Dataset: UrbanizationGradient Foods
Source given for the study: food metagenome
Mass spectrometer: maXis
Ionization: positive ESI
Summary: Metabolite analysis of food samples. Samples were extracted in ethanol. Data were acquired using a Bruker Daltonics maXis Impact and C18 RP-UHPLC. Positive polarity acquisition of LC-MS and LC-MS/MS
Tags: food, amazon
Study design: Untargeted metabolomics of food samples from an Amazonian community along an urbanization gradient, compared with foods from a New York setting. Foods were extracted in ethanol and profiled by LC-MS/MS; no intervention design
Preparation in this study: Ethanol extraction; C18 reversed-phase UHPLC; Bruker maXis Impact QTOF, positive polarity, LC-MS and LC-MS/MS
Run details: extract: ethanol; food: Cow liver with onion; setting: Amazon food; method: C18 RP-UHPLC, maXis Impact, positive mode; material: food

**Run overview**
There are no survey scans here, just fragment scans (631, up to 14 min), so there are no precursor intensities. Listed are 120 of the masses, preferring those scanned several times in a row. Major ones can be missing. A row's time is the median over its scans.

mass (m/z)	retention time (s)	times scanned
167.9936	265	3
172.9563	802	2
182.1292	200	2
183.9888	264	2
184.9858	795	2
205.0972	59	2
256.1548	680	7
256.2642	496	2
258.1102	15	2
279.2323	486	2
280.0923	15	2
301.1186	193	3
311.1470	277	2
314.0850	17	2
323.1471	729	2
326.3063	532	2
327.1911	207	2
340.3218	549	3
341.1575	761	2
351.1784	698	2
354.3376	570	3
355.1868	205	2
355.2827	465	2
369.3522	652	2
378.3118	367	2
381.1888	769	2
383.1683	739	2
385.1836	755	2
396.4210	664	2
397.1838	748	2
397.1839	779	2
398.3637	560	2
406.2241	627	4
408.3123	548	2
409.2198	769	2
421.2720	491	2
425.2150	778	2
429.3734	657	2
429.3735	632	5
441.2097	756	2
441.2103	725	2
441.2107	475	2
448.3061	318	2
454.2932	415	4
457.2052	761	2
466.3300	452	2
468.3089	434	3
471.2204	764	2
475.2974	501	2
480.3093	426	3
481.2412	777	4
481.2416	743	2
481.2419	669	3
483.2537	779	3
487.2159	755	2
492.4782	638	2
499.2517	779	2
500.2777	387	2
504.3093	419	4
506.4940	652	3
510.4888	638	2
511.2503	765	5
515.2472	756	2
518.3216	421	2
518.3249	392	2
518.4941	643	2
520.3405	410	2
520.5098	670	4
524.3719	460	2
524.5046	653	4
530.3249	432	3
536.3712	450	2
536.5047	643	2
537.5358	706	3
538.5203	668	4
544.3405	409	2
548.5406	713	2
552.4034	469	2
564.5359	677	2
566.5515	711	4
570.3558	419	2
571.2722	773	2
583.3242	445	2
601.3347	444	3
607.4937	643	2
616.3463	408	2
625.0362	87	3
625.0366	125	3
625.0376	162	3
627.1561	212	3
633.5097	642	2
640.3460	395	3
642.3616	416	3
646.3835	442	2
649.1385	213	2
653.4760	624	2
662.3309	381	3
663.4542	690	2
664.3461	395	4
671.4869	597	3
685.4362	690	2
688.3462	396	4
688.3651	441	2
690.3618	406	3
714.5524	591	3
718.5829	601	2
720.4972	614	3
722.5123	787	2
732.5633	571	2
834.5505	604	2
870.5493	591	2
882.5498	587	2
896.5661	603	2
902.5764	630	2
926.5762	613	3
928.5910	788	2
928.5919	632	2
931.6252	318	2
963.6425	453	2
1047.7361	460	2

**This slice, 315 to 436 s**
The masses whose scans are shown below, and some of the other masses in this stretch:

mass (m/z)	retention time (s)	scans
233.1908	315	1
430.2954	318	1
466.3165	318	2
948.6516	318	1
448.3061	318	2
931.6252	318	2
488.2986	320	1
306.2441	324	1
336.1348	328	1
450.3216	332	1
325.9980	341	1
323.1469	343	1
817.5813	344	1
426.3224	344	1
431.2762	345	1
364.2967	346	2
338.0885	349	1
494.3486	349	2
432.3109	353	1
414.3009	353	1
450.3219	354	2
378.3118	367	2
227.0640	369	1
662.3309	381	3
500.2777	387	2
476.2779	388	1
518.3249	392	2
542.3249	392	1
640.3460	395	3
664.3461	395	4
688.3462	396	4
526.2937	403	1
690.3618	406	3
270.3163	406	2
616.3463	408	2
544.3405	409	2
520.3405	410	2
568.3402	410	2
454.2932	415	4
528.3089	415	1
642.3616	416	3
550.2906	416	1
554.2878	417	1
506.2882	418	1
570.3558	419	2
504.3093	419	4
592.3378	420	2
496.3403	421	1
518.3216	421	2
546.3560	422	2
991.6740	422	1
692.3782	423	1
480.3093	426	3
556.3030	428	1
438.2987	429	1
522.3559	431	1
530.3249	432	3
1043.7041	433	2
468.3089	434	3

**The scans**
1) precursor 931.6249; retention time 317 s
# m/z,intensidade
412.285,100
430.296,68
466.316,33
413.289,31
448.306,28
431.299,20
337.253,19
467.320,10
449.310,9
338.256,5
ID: The ion is C52H87N2O12+. (p = 1.00). Likely class: Steroids and steroid derivatives.
Peaks:
337.253: C24H33O+
412.285: C26H38NO3+
430.296: C26H40NO4+
448.306: C26H42NO5+
466.316: C26H44NO6+

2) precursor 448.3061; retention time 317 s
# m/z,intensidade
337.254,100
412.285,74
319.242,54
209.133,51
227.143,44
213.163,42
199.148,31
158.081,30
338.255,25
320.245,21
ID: The ion is C26H42NO5+. (p = 1.00).
Peaks:
158.081: C7H12NO3+
199.148: C15H19+
209.133: C16H17+
227.143: C16H19O+
319.242: C24H31+
337.254: C24H33O+
412.285: C26H38NO3+ (2 H2O lost)

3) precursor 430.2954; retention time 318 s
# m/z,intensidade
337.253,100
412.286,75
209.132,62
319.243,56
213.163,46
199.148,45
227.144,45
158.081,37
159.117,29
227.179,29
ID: The ion is C26H40NO4+. (p = 1.00).
Peaks:
158.081: C7H12NO3+
159.117: C12H15+
199.148: C15H19+
209.132: C16H17+
213.163: C16H21+
227.144: C16H19O+
227.179: C17H23+
319.243: C24H31+
337.253: C24H33O+ (C2H7NO3 lost)
412.286: C26H38NO3+ (H2O lost)

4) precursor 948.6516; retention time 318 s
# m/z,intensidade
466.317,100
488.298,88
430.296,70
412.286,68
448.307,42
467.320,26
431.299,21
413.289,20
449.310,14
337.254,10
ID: [2M+NH4]+ of C26H43NO6, probably glycocholic acid, CC(CCC(=O)NCC(=O)O)C1CCC2C3C(O)CC4CC(O)CCC4(C)C3CC(O)C12C. (p = 0.80). Likely class: Steroids and steroid derivatives. This ion alone may not settle the call.
Peaks:
337.254: C24H33O+
412.286: C26H38NO3+
430.296: C26H40NO4+
448.307: C26H42NO5+
466.317: C26H44NO6+
488.298: C23H42N3O8+

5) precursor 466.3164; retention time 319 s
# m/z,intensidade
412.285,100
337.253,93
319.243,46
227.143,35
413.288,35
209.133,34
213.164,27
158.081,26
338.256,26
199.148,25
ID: Elutes with scan 4, and together they fit one molecule, C26H43NO6, as [2M+NH4]+ there and [M+H]+ here. Level 2: glycocholic acid | C26H43NO6 | [M+H]+ | CC(CCC(=O)NCC(=O)O)C1CCC2C3C(O)CC4CC(O)CCC4(C)C3CC(O)C12C.
Peaks:
158.081: C7H12NO3+ (*C(C)CCC(=O)NCC(=O)O)
199.148: C15H19+
209.133: C16H17+
213.164: C16H21+
227.143: C16H19O+
319.243: C24H31+
337.253: C24H33O+
412.285: C26H38NO3+ (3 H2O lost)

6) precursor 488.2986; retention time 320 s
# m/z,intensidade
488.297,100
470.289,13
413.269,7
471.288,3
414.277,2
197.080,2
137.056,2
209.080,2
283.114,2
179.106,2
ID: Appears at about the same time as scan 4, and the two masses fit one molecule, C26H43NO6, as [2M+NH4]+ there and [M+Na]+ here. Likely glycocholic acid, CC(CCC(=O)NCC(=O)O)C1CCC2C3C(O)CC4CC(O)CCC4(C)C3CC(O)C12C or a close isomer (C26H43NO6, [M+Na]+). (p = 0.73). Likely class: Steroids and steroid derivatives.
Peaks:
413.269: C26H37O4+
414.277: C26H38O4+•
470.289: C26H41NNaO5+ (H2O lost)
488.297: C26H43NNaO6+ (precursor)

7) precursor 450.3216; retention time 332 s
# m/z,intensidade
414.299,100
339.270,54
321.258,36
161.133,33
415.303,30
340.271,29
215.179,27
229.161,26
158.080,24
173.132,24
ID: The ion is C26H44NO5+. (p = 1.00).
Peaks:
161.133: C12H17+
173.132: C13H17+
321.258: C24H33+
339.270: C24H35O+

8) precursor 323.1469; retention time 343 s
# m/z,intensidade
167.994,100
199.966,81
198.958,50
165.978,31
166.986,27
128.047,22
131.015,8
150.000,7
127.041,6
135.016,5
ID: Tentative composition C15H24NaO6+. This spectrum alone may not be enough to confirm it. Some main peaks are unassigned, so the spectrum may be mixed.

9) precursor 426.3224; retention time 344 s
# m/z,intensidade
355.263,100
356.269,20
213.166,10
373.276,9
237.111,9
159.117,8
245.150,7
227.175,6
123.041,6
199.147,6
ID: Likely cholic acid, CC(CCC(=O)O)C1CCC2C3C(O)CC4CC(O)CCC4(C)C3CC(O)C12C or a close isomer (C24H40O5, [M+NH4]+). (p = 0.89). Likely class: Steroids and steroid derivatives.
Peaks:
159.117: C12H15+
355.263: C24H35O2+
Chance of each structure for C24H40O5 [M+NH4]+:
cholic acid, CC(CCC(=O)O)C1CCC2C3C(O)CC4CC(O)CCC4(C)C3CC(O)C12C, p=17%
1beta,3alpha,7alpha-Trihydroxy-5beta-cholan-24-oic Acid, CC(CCC(=O)O)C1CCC2C3C(O)CC4CC(O)CC(O)C4(C)C3CCC12C, p=5%
CC(CCC(=O)O)C1CC(O)C2C3CCC4CC(O)CCC4(C)C3C(O)CC12C, p=5%
avicholic acid, CC(CCC(=O)O)C1C(O)CC2C3C(O)CC4CC(O)CCC4(C)C3CCC21C, p=4%
CC(CCC(=O)O)C1CCC2C3C(O)CC4CCC(O)CC4(C)C3CC(O)C12C, p=4%
none of these, p=65%

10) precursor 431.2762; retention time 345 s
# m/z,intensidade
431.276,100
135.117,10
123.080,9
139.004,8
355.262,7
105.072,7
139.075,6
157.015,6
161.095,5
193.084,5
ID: Elutes with scan 9, and the two masses fit one molecule, C24H40O5, as [M+NH4]+ there and [M+Na]+ here. Likely cholic acid, CC(CCC(=O)O)C1CCC2C3C(O)CC4CC(O)CCC4(C)C3CC(O)C12C or a close isomer (C24H40O5, [M+Na]+). This ion alone may not settle the call. (p = 0.80).
Peaks:
123.080: C8H11O+
135.117: C10H15+
139.075: C8H11O2+
193.084: C9H14NaO3+
355.262: C22H36NaO2+ (C2H4O3 lost)
431.276: C24H40NaO5+ (precursor)

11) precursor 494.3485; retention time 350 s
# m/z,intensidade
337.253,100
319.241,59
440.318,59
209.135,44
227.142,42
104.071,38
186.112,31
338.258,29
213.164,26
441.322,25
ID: Neutral losses: 3 H2O to 440.318. Fragments with one fitting formula: 104.071 C4H10NO2+. Formula: undetermined. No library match.

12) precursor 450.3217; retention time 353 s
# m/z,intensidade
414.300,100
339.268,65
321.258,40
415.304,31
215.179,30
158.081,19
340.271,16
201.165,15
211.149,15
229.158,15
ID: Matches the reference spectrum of glycodeoxycholic acid. Formula C26H43NO5, ion [M+H]+, structure CC(CCC(=O)NCC(=O)O)C1CCC2C3CCC4CC(O)CCC4(C)C3CC(O)C12C.
Peaks:
158.081: C7H12NO3+ (*C(C)CCC(=O)NCC(=O)O)
201.165: C15H21+
211.149: C16H19+
215.179: C16H23+
229.158: C16H21O+
321.258: C24H33+
339.268: C24H35O+
414.300: C26H40NO3+ (2 H2O lost)

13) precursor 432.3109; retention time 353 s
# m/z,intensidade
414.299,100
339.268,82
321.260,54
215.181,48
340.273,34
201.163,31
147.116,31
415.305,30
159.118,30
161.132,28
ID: Elutes with scan 12, and together they fit one molecule, C26H43NO5, as [M+H]+ there and [M+H-H2O]+ here. So this ion is probably C26H42NO4+.
Peaks:
147.116: C11H15+
201.163: C15H21+
339.268: C24H35O+ (C2H7NO3 lost)
414.299: C26H40NO3+ (H2O lost)

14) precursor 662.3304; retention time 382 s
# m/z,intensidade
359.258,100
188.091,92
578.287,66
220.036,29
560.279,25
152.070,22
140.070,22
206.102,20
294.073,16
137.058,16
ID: Tentative composition C31H53NO12P+. (p = 0.67).
Peaks:
152.070: C8H10NO2+
188.091: C8H14NO4+
206.102: C8H16NO5+
220.036: C7H11NO5P+
359.258: C23H35O3+
560.279: C30H43NO7P+
578.287: C30H45NO8P+
Chance of each structure for C31H52NO12P [M+H]+:
CCC=CCC=CCC=CCC=CCC=CCCCC(=O)OCC(O)COP(=O)(O)OCCNCC1(O)OCC(O)C(O)C1O (in silico), p=11%
CCC=CCC=CCC=CCC=CCC=CCCCC(=O)OC(CO)COP(=O)(O)OCCNCC1(O)OCC(O)C(O)C1O (in silico), p=5%
none of these, p=84%

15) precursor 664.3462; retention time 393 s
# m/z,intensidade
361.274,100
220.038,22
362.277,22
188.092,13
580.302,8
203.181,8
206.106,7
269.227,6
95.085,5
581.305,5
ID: Likely formula C31H54NO12P ([M+H]+, ion C31H55NO12P+). (p = 0.85).
Peaks:
95.085: C7H11+
188.092: C8H14NO4+
220.038: C7H11NO5P+
269.227: C20H29+
361.274: C23H37O3+
580.302: C30H47NO8P+
Chance of each structure for C31H54NO12P [M+H]+:
CCCCCC=CCC=CCC=CCC=CCCCC(=O)OC(CO)COP(=O)(O)OCCNCC1(O)OCC(O)C(O)C1O (in silico), p=15%
CCCCCC=CCC=CCC=CCC=CCCCC(=O)OCC(O)COP(=O)(O)OCCNCC1(O)OCC(O)C(O)C1O (in silico), p=6%
none of these, p=79%

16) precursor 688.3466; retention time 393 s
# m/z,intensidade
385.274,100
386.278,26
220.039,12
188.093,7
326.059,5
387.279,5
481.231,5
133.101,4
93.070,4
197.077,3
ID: Tentative composition C33H55NO12P+. (p = 0.66).
Peaks:
326.059: C17H13NO4P+
385.274: C25H37O3+
Chance of each structure for C33H54NO12P [M+H]+:
CCC=CCC=CCC=CCC=CCC=CCC=CCCC(=O)OC(CO)COP(=O)(O)OCCNCC1(O)OCC(O)C(O)C1O, p=33%
CCC=CCC=CCC=CCC=CCC=CCC=CCCC(=O)OCC(O)COP(=O)(O)OCCNCC1(O)OCC(O)C(O)C1O, p=14%
none of these, p=53%

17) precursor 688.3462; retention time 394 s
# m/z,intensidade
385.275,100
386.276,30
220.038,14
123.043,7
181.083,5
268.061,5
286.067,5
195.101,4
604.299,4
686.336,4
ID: Tentative composition C33H55NO12P+. (p = 0.66).
Peaks:
195.101: C11H15O3+
220.038: C7H11NO5P+
268.061: C15H10NO4+
385.275: C25H37O3+
Chance of each structure for C33H54NO12P [M+H]+:
CCC=CCC=CCC=CCC=CCC=CCC=CCCC(=O)OC(CO)COP(=O)(O)OCCNCC1(O)OCC(O)C(O)C1O, p=33%
CCC=CCC=CCC=CCC=CCC=CCC=CCCC(=O)OCC(O)COP(=O)(O)OCCNCC1(O)OCC(O)C(O)C1O, p=14%
none of these, p=53%

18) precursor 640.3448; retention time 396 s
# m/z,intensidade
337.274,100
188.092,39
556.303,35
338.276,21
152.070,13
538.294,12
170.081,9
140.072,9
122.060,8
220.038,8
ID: Likely formula C29H54NO12P ([M+H]+, ion C29H55NO12P+). (p = 0.97).
Peaks:
122.060: C7H8NO+
140.072: C7H10NO2+
152.070: C8H10NO2+
170.081: C8H12NO3+
188.092: C8H14NO4+
220.038: C7H11NO5P+
337.274: C21H37O3+
538.294: C28H45NO7P+
556.303: C28H47NO8P+
Chance of each structure for C29H54NO12P [M+H]+:
CCCCCC=CCC=CCCCCCCCC(=O)OCC(O)COP(=O)(O)OCCNCC1(O)OCC(O)C(O)C1O, p=44%
CCCCCC=CCC=CCCCCCCCC(=O)OC(CO)COP(=O)(O)OCCNCC1(O)OCC(O)C(O)C1O, p=27%
Hexosyl LPE 18:2, CCCCCC=CCC=CCCCCCCCC(=O)OC(CO)COP(=O)(O)OCCNC1OC(CO)C(O)C(O)C1O, p=6%
none of these, p=23%

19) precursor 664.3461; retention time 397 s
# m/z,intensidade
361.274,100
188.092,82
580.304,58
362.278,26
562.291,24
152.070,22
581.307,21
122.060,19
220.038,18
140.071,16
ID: Likely formula C31H54NO12P ([M+H]+, ion C31H55NO12P+). (p = 0.81).
Peaks:
122.060: C7H8NO+
140.071: C7H10NO2+
152.070: C8H10NO2+
188.092: C8H14NO4+
361.274: C23H37O3+
562.291: C27H47O10P+•
580.304: C30H47NO8P+
Chance of each structure for C31H54NO12P [M+H]+:
CCCCCC=CCC=CCC=CCC=CCCCC(=O)OC(CO)COP(=O)(O)OCCNCC1(O)OCC(O)C(O)C1O (in silico), p=13%
CCCCCC=CCC=CCC=CCC=CCCCC(=O)OCC(O)COP(=O)(O)OCCNCC1(O)OCC(O)C(O)C1O (in silico), p=6%
none of these, p=81%

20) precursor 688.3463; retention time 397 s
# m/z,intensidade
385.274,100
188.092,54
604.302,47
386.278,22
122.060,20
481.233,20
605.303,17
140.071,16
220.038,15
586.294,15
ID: Tentatively CCC=CCC=CCC=CCC=CCC=CCC=CCCC(=O)OC(CO)COP(=O)(O)OCCNCC1(O)OCC(O)C(O)C1O or a related isomer (C33H54NO12P, [M+H]+). (p = 0.51).
Peaks:
122.060: C7H8NO+
140.071: C7H10NO2+
188.092: C8H14NO4+
220.038: C7H11NO5P+
385.274: C25H37O3+
481.233: C24H35NO9+•
586.294: C32H45NO7P+
Chance of each structure for C33H54NO12P [M+H]+:
CCC=CCC=CCC=CCC=CCC=CCC=CCCC(=O)OC(CO)COP(=O)(O)OCCNCC1(O)OCC(O)C(O)C1O, p=37%
CCC=CCC=CCC=CCC=CCC=CCC=CCCC(=O)OCC(O)COP(=O)(O)OCCNCC1(O)OCC(O)C(O)C1O, p=33%
none of these, p=30%

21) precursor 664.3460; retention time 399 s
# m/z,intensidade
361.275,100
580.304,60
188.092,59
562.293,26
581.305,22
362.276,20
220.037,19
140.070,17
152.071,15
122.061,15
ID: Likely formula C31H54NO12P ([M+H]+, ion C31H55NO12P+). (p = 0.80).
Peaks:
122.061: C7H8NO+
140.070: C7H10NO2+
152.071: C8H10NO2+
188.092: C8H14NO4+
220.037: C7H11NO5P+
361.275: C23H37O3+
562.293: C30H45NO7P+
580.304: C30H47NO8P+
Chance of each structure for C31H54NO12P [M+H]+:
CCCCCC=CCC=CCC=CCC=CCCCC(=O)OC(CO)COP(=O)(O)OCCNCC1(O)OCC(O)C(O)C1O (in silico), p=13%
CCCCCC=CCC=CCC=CCC=CCCCC(=O)OCC(O)COP(=O)(O)OCCNCC1(O)OCC(O)C(O)C1O (in silico), p=6%
none of these, p=81%

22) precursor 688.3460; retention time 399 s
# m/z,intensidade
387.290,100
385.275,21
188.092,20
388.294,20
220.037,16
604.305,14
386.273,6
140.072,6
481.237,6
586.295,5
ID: Tentatively CCC=CCC=CCC=CCC=CCC=CCC=CCCC(=O)OC(CO)COP(=O)(O)OCCNCC1(O)OCC(O)C(O)C1O or a related isomer (C33H54NO12P, [M+H]+). This scan alone may not settle the call. (p = 0.50).
Peaks:
140.072: C7H10NO2+
188.092: C8H14NO4+
220.037: C7H11NO5P+
385.275: C25H37O3+
387.290: C25H39O3+
481.237: C25H38O7P+
586.295: C32H45NO7P+
604.305: C32H47NO8P+
Chance of each structure for C33H54NO12P [M+H]+:
CCC=CCC=CCC=CCC=CCC=CCC=CCCC(=O)OC(CO)COP(=O)(O)OCCNCC1(O)OCC(O)C(O)C1O, p=27%
CCC=CCC=CCC=CCC=CCC=CCC=CCCC(=O)OCC(O)COP(=O)(O)OCCNCC1(O)OCC(O)C(O)C1O, p=24%
none of these, p=49%

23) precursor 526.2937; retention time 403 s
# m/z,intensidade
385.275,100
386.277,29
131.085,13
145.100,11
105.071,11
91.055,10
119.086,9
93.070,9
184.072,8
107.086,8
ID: The ion is C27H45NO7P+. (p = 1.00).
Peaks:
91.055: C7H7+
93.070: C7H9+
107.086: C8H11+
119.086: C9H11+
131.085: C10H11+
145.100: C11H13+
385.275: C25H37O3+ (C2H8NO4P lost)

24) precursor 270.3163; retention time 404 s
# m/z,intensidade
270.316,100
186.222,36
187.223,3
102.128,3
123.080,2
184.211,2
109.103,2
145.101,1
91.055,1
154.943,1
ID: The ion is C18H40N+. (p = 0.93). Likely class: Organonitrogen compounds. This scan alone may not settle the call.
Peaks:
102.128: C6H16N+ (C12H24 lost)
186.222: C12H28N+ (C6H12 lost)
270.316: C18H40N+ (precursor)

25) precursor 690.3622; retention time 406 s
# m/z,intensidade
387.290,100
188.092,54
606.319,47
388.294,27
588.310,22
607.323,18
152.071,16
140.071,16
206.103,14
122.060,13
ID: Fragments with one fitting formula: 152.071 C8H10NO2+, 140.071 C7H10NO2+, 122.060 C7H8NO+. Formula: undetermined. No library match.

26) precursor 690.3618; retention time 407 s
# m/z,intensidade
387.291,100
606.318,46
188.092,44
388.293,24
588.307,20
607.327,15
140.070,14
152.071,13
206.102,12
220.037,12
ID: Fragments with one fitting formula: 152.071 C8H10NO2+. Formula: undetermined. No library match.

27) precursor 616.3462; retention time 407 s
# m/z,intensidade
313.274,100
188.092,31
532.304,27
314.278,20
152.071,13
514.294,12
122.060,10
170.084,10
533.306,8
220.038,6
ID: Likely formula C27H54NO12P ([M+H]+, ion C27H55NO12P+). (p = 0.91).
Peaks:
122.060: C7H8NO+
152.071: C8H10NO2+
188.092: C8H14NO4+
220.038: C7H11NO5P+
313.274: C19H37O3+
514.294: C26H45NO7P+
532.304: C26H47NO8P+
Chance of each structure for C27H54NO12P [M+H]+:
CCCCCCCCCCCCCCCC(=O)OCC(O)COP(=O)(O)OCCNCC1(O)OCC(O)C(O)C1O, p=41%
CCCCCCCCCCCCCCCC(=O)OC(CO)COP(=O)(O)OCCNCC1(O)OCC(O)C(O)C1O, p=13%
none of these, p=46%

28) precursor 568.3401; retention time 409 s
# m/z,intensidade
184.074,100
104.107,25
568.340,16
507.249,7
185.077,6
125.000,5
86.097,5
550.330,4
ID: LPC 22:6, C30H50NO7P, [M+H]+; lysophosphatidylcholine by its class-specific fragments.
Peaks:
86.097: C5H12N+
104.107: C5H14NO+
125.000: C2H6O4P+
184.074: C5H15NO4P+
550.330: C30H49NO6P+ (H2O lost)
568.340: C30H51NO7P+ (precursor)

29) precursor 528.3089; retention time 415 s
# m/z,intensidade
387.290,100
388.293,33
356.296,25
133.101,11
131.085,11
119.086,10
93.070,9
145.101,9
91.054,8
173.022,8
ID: Level 3: LPE 22:5 | C27H46NO7P | [M+H]+. Double-bond position and branching are not determined.
Peaks:
91.054: C7H7+
93.070: C7H9+
119.086: C9H11+
131.085: C10H11+
133.101: C10H13+
145.101: C11H13+
173.022: C3H10O6P+
356.296: C24H38NO+ (C3H9O6P lost)
387.290: C25H39O3+ (C2H8NO4P lost)

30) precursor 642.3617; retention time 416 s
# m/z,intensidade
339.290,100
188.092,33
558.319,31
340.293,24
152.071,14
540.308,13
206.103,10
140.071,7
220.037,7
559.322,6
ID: Fragments with one fitting formula: 152.071 C8H10NO2+, 140.071 C7H10NO2+. Formula: undetermined. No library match.

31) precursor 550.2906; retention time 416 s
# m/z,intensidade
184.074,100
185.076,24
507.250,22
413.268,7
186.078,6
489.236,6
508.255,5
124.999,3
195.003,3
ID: Elutes with scan 29, and the two masses fit one molecule, C27H46NO7P, as [M+H]+ there and [M+Na]+ here. That would make the ion C27H46NNaO7P+.
Peaks:
507.250: C25H41NaO7P+ (C2H5N lost)

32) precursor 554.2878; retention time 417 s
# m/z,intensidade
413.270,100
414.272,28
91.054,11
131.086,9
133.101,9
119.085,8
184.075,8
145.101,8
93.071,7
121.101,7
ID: Neutral losses: C2H8NO4P to 413.270. Fragments with one fitting formula: 145.101 C11H13+, 133.101 C10H13+, 131.086 C10H11+, 121.101 C9H13+, 119.085 C9H11+, 91.054 C7H7+. Formula: undetermined. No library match.

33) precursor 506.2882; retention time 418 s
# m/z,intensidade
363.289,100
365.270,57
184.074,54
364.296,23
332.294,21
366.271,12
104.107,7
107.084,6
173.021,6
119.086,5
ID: The ion is C24H45NO8P+. (p = 0.95).
Peaks:
104.107: C5H14NO+
119.086: C9H11+
173.021: C3H10O6P+
184.074: C5H15NO4P+
363.289: C23H39O3+ (CH6NO5P lost)
365.270: C22H37O4+ (C2H8NO4P lost)

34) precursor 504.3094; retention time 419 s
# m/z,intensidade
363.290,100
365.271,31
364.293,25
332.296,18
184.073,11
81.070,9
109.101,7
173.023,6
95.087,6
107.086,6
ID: The ion is C25H47NO7P+. (p = 1.00). Likely class: Glycerophospholipids.
Peaks:
81.070: C6H9+
107.086: C8H11+
109.101: C8H13+
184.073: C5H15NO4P+
332.296: C22H38NO+ (C3H9O6P lost)
363.290: C23H39O3+ (C2H8NO4P lost)

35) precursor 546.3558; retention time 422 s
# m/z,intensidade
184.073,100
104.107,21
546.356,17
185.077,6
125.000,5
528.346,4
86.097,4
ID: [M+H]+ of LPC 20:3, C28H52NO7P (rule-based lipid annotation).
Peaks:
104.107: C5H14NO+
125.000: C2H6O4P+
184.073: C5H15NO4P+
528.346: C28H51NO6P+ (H2O lost)
546.356: C28H53NO7P+ (precursor)

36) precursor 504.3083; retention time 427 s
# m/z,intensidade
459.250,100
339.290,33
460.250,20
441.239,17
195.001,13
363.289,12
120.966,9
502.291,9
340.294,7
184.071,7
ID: Tentative composition C25H47NO7P+. This scan alone may not settle the call. (p = 0.88).
Peaks:
339.290: C21H39O3+ (C4H8NO4P lost)
363.289: C23H39O3+ (C2H8NO4P lost)
441.239: C23H38O6P+
459.250: C23H40O7P+ (C2H7N lost)

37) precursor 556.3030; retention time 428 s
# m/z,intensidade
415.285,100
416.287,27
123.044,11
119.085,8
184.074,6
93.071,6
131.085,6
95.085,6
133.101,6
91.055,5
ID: The ion is C28H47NO8P+. (p = 0.97).
Peaks:
91.055: C7H7+
93.071: C7H9+
95.085: C7H11+
119.085: C9H11+
131.085: C10H11+
133.101: C10H13+
184.074: C5H15NO4P+
415.285: C26H39O4+ (C2H8NO4P lost)

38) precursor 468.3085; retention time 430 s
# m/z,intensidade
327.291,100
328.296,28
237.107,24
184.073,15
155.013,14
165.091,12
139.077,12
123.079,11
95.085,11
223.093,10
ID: The ion is C22H47NO7P+.

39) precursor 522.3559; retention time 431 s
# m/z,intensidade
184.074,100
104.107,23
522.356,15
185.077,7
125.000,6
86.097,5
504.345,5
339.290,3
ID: LPC 18:1, C26H52NO7P, [M+H]+; lysophosphatidylcholine by its class-specific fragments.
Peaks:
86.097: C5H12N+
104.107: C5H14NO+
125.000: C2H6O4P+
184.074: C5H15NO4P+
504.345: C26H51NO6P+ (H2O lost)
522.356: C26H53NO7P+ (precursor)

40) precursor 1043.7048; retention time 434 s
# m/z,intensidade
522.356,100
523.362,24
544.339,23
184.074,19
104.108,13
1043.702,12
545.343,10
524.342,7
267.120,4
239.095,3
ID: Comes out with scan 39, and together they fit one molecule, C26H52NO7P, as [M+H]+ there and [2M+H]+ here. So this ion is probably C52H105N2O14P2+.

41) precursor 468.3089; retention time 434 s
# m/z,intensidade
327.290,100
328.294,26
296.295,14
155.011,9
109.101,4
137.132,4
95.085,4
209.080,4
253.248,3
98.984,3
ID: Level 3: LPE 17:0 | C22H46NO7P | [M+H]+.
Peaks:
95.085: C7H11+
109.101: C8H13+
137.132: C10H17+
155.011: C3H8O5P+
296.295: C19H38NO+ (C3H9O6P lost)
327.290: C20H39O3+ (C2H8NO4P lost)

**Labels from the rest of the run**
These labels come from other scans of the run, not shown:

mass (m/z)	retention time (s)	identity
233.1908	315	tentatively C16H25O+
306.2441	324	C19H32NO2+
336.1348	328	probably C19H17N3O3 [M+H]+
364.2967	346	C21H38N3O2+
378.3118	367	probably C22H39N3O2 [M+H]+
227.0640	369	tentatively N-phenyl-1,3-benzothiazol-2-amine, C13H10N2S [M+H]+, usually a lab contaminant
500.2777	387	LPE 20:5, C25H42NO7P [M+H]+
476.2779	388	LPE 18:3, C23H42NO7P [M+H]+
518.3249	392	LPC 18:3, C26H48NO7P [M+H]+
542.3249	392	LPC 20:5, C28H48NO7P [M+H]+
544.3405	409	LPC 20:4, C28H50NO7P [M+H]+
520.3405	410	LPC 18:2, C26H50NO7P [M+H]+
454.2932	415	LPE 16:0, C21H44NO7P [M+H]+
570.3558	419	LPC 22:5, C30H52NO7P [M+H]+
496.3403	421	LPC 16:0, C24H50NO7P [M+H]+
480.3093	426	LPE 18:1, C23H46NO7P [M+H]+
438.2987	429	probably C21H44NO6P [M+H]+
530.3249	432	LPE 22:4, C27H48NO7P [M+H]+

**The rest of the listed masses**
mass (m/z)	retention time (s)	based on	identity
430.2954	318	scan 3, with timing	probably [M+H-2H2O]+ of the molecule that gives 466.3165 (putatively glycocholic acid)
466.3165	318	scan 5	putatively glycocholic acid, C26H43NO6 [M+H]+
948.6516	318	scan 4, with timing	probably [2M+NH4]+ of the molecule that gives 466.3165 (putatively glycocholic acid)
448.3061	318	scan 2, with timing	probably [M+H-H2O]+ of the molecule that gives 466.3165 (putatively glycocholic acid)
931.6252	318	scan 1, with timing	probably [2M+H]+ of the molecule that gives 466.3165 (putatively glycocholic acid)
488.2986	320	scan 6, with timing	probably [M+Na]+ of the molecule that gives 466.3165 (putatively glycocholic acid)
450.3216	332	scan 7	C26H44NO5+
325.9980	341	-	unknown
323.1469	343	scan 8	tentatively C15H24NaO6+ (the spectrum may be mixed)
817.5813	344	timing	probably [2M+H]+ of the molecule that gives 426.3224 (likely cholic acid or an isomer)
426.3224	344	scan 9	likely cholic acid or an isomer, C24H40O5 [M+NH4]+
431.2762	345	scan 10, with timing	probably [M+Na]+ of the molecule that gives 426.3224 (likely cholic acid or an isomer)
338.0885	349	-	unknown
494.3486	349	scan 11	unknown
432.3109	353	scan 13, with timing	probably [M+H-H2O]+ of the molecule that gives 450.3219 (putatively glycodeoxycholic acid)
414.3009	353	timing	probably [M+H-2H2O]+ of the molecule that gives 450.3219 (putatively glycodeoxycholic acid)
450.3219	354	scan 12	putatively glycodeoxycholic acid, C26H43NO5 [M+H]+
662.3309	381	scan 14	tentatively C31H53NO12P+
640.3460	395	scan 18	probably C29H54NO12P [M+H]+
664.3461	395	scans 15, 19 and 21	probably C31H54NO12P [M+H]+
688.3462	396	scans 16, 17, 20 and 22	tentatively CCC=CCC=CCC=CCC=CCC=CCC=CCCC(=O)OC(CO)COP(=O)(O)OCCNCC1(O)OCC(O)C(O)C1O or an isomer, C33H54NO12P [M+H]+
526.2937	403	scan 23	C27H45NO7P+
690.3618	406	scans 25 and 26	unknown
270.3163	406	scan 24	probably C18H40N+
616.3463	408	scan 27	probably C27H54NO12P [M+H]+
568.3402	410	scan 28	LPC 22:6, C30H50NO7P [M+H]+
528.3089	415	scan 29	LPE 22:5, C27H46NO7P [M+H]+
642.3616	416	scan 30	unknown
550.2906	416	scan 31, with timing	probably [M+Na]+ of the molecule that gives 528.3089 (LPE 22:5)
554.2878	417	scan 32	unknown
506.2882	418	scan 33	C24H45NO8P+
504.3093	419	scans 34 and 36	C25H47NO7P+
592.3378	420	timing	probably [M+Na]+ of the molecule that gives 570.3558 (LPC 22:5)
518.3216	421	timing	probably [M+Na]+ of the molecule that gives 496.3403 (LPC 16:0)
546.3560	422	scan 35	LPC 20:3, C28H52NO7P [M+H]+
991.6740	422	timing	probably [2M+H]+ of the molecule that gives 496.3403 (LPC 16:0)
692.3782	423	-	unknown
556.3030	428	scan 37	C28H47NO8P+
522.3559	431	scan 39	LPC 18:1, C26H52NO7P [M+H]+
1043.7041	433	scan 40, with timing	probably [2M+H]+ of the molecule that gives 522.3559 (LPC 18:1)
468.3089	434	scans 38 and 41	LPE 17:0, C22H46NO7P [M+H]+

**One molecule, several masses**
- At 318 s, 6 masses probably come from one molecule, putatively glycocholic acid (C26H43NO6): 466.3165 [M+H]+, 488.2986 [M+Na]+, 448.3061 [M+H-H2O]+, 430.2954 [M+H-2H2O]+, 931.6252 [2M+H]+ and 948.6516 [2M+NH4]+.
- At 344 s, 3 masses probably come from one molecule, likely cholic acid or an isomer (C24H40O5): 426.3224 [M+NH4]+, 431.2762 [M+Na]+ and 817.5813 [2M+H]+.
- At 354 s, 3 masses probably come from one molecule, putatively glycodeoxycholic acid (C26H43NO5): 450.3219 [M+H]+, 432.3109 [M+H-H2O]+ and 414.3009 [M+H-2H2O]+.
- At 415 s, 2 masses probably come from one molecule, LPE 22:5 (C27H46NO7P): 528.3089 [M+H]+ and 550.2906 [M+Na]+.
- At 419 s, 2 masses probably come from one molecule, LPC 22:5 (C30H52NO7P): 570.3558 [M+H]+ and 592.3378 [M+Na]+.
- At 421 s, 3 masses probably come from one molecule, LPC 16:0 (C24H50NO7P): 496.3403 [M+H]+, 518.3216 [M+Na]+ and 991.6740 [2M+H]+.
- At 431 s, 2 masses probably come from one molecule, LPC 18:1 (C26H52NO7P): 522.3559 [M+H]+ and 1043.7041 [2M+H]+.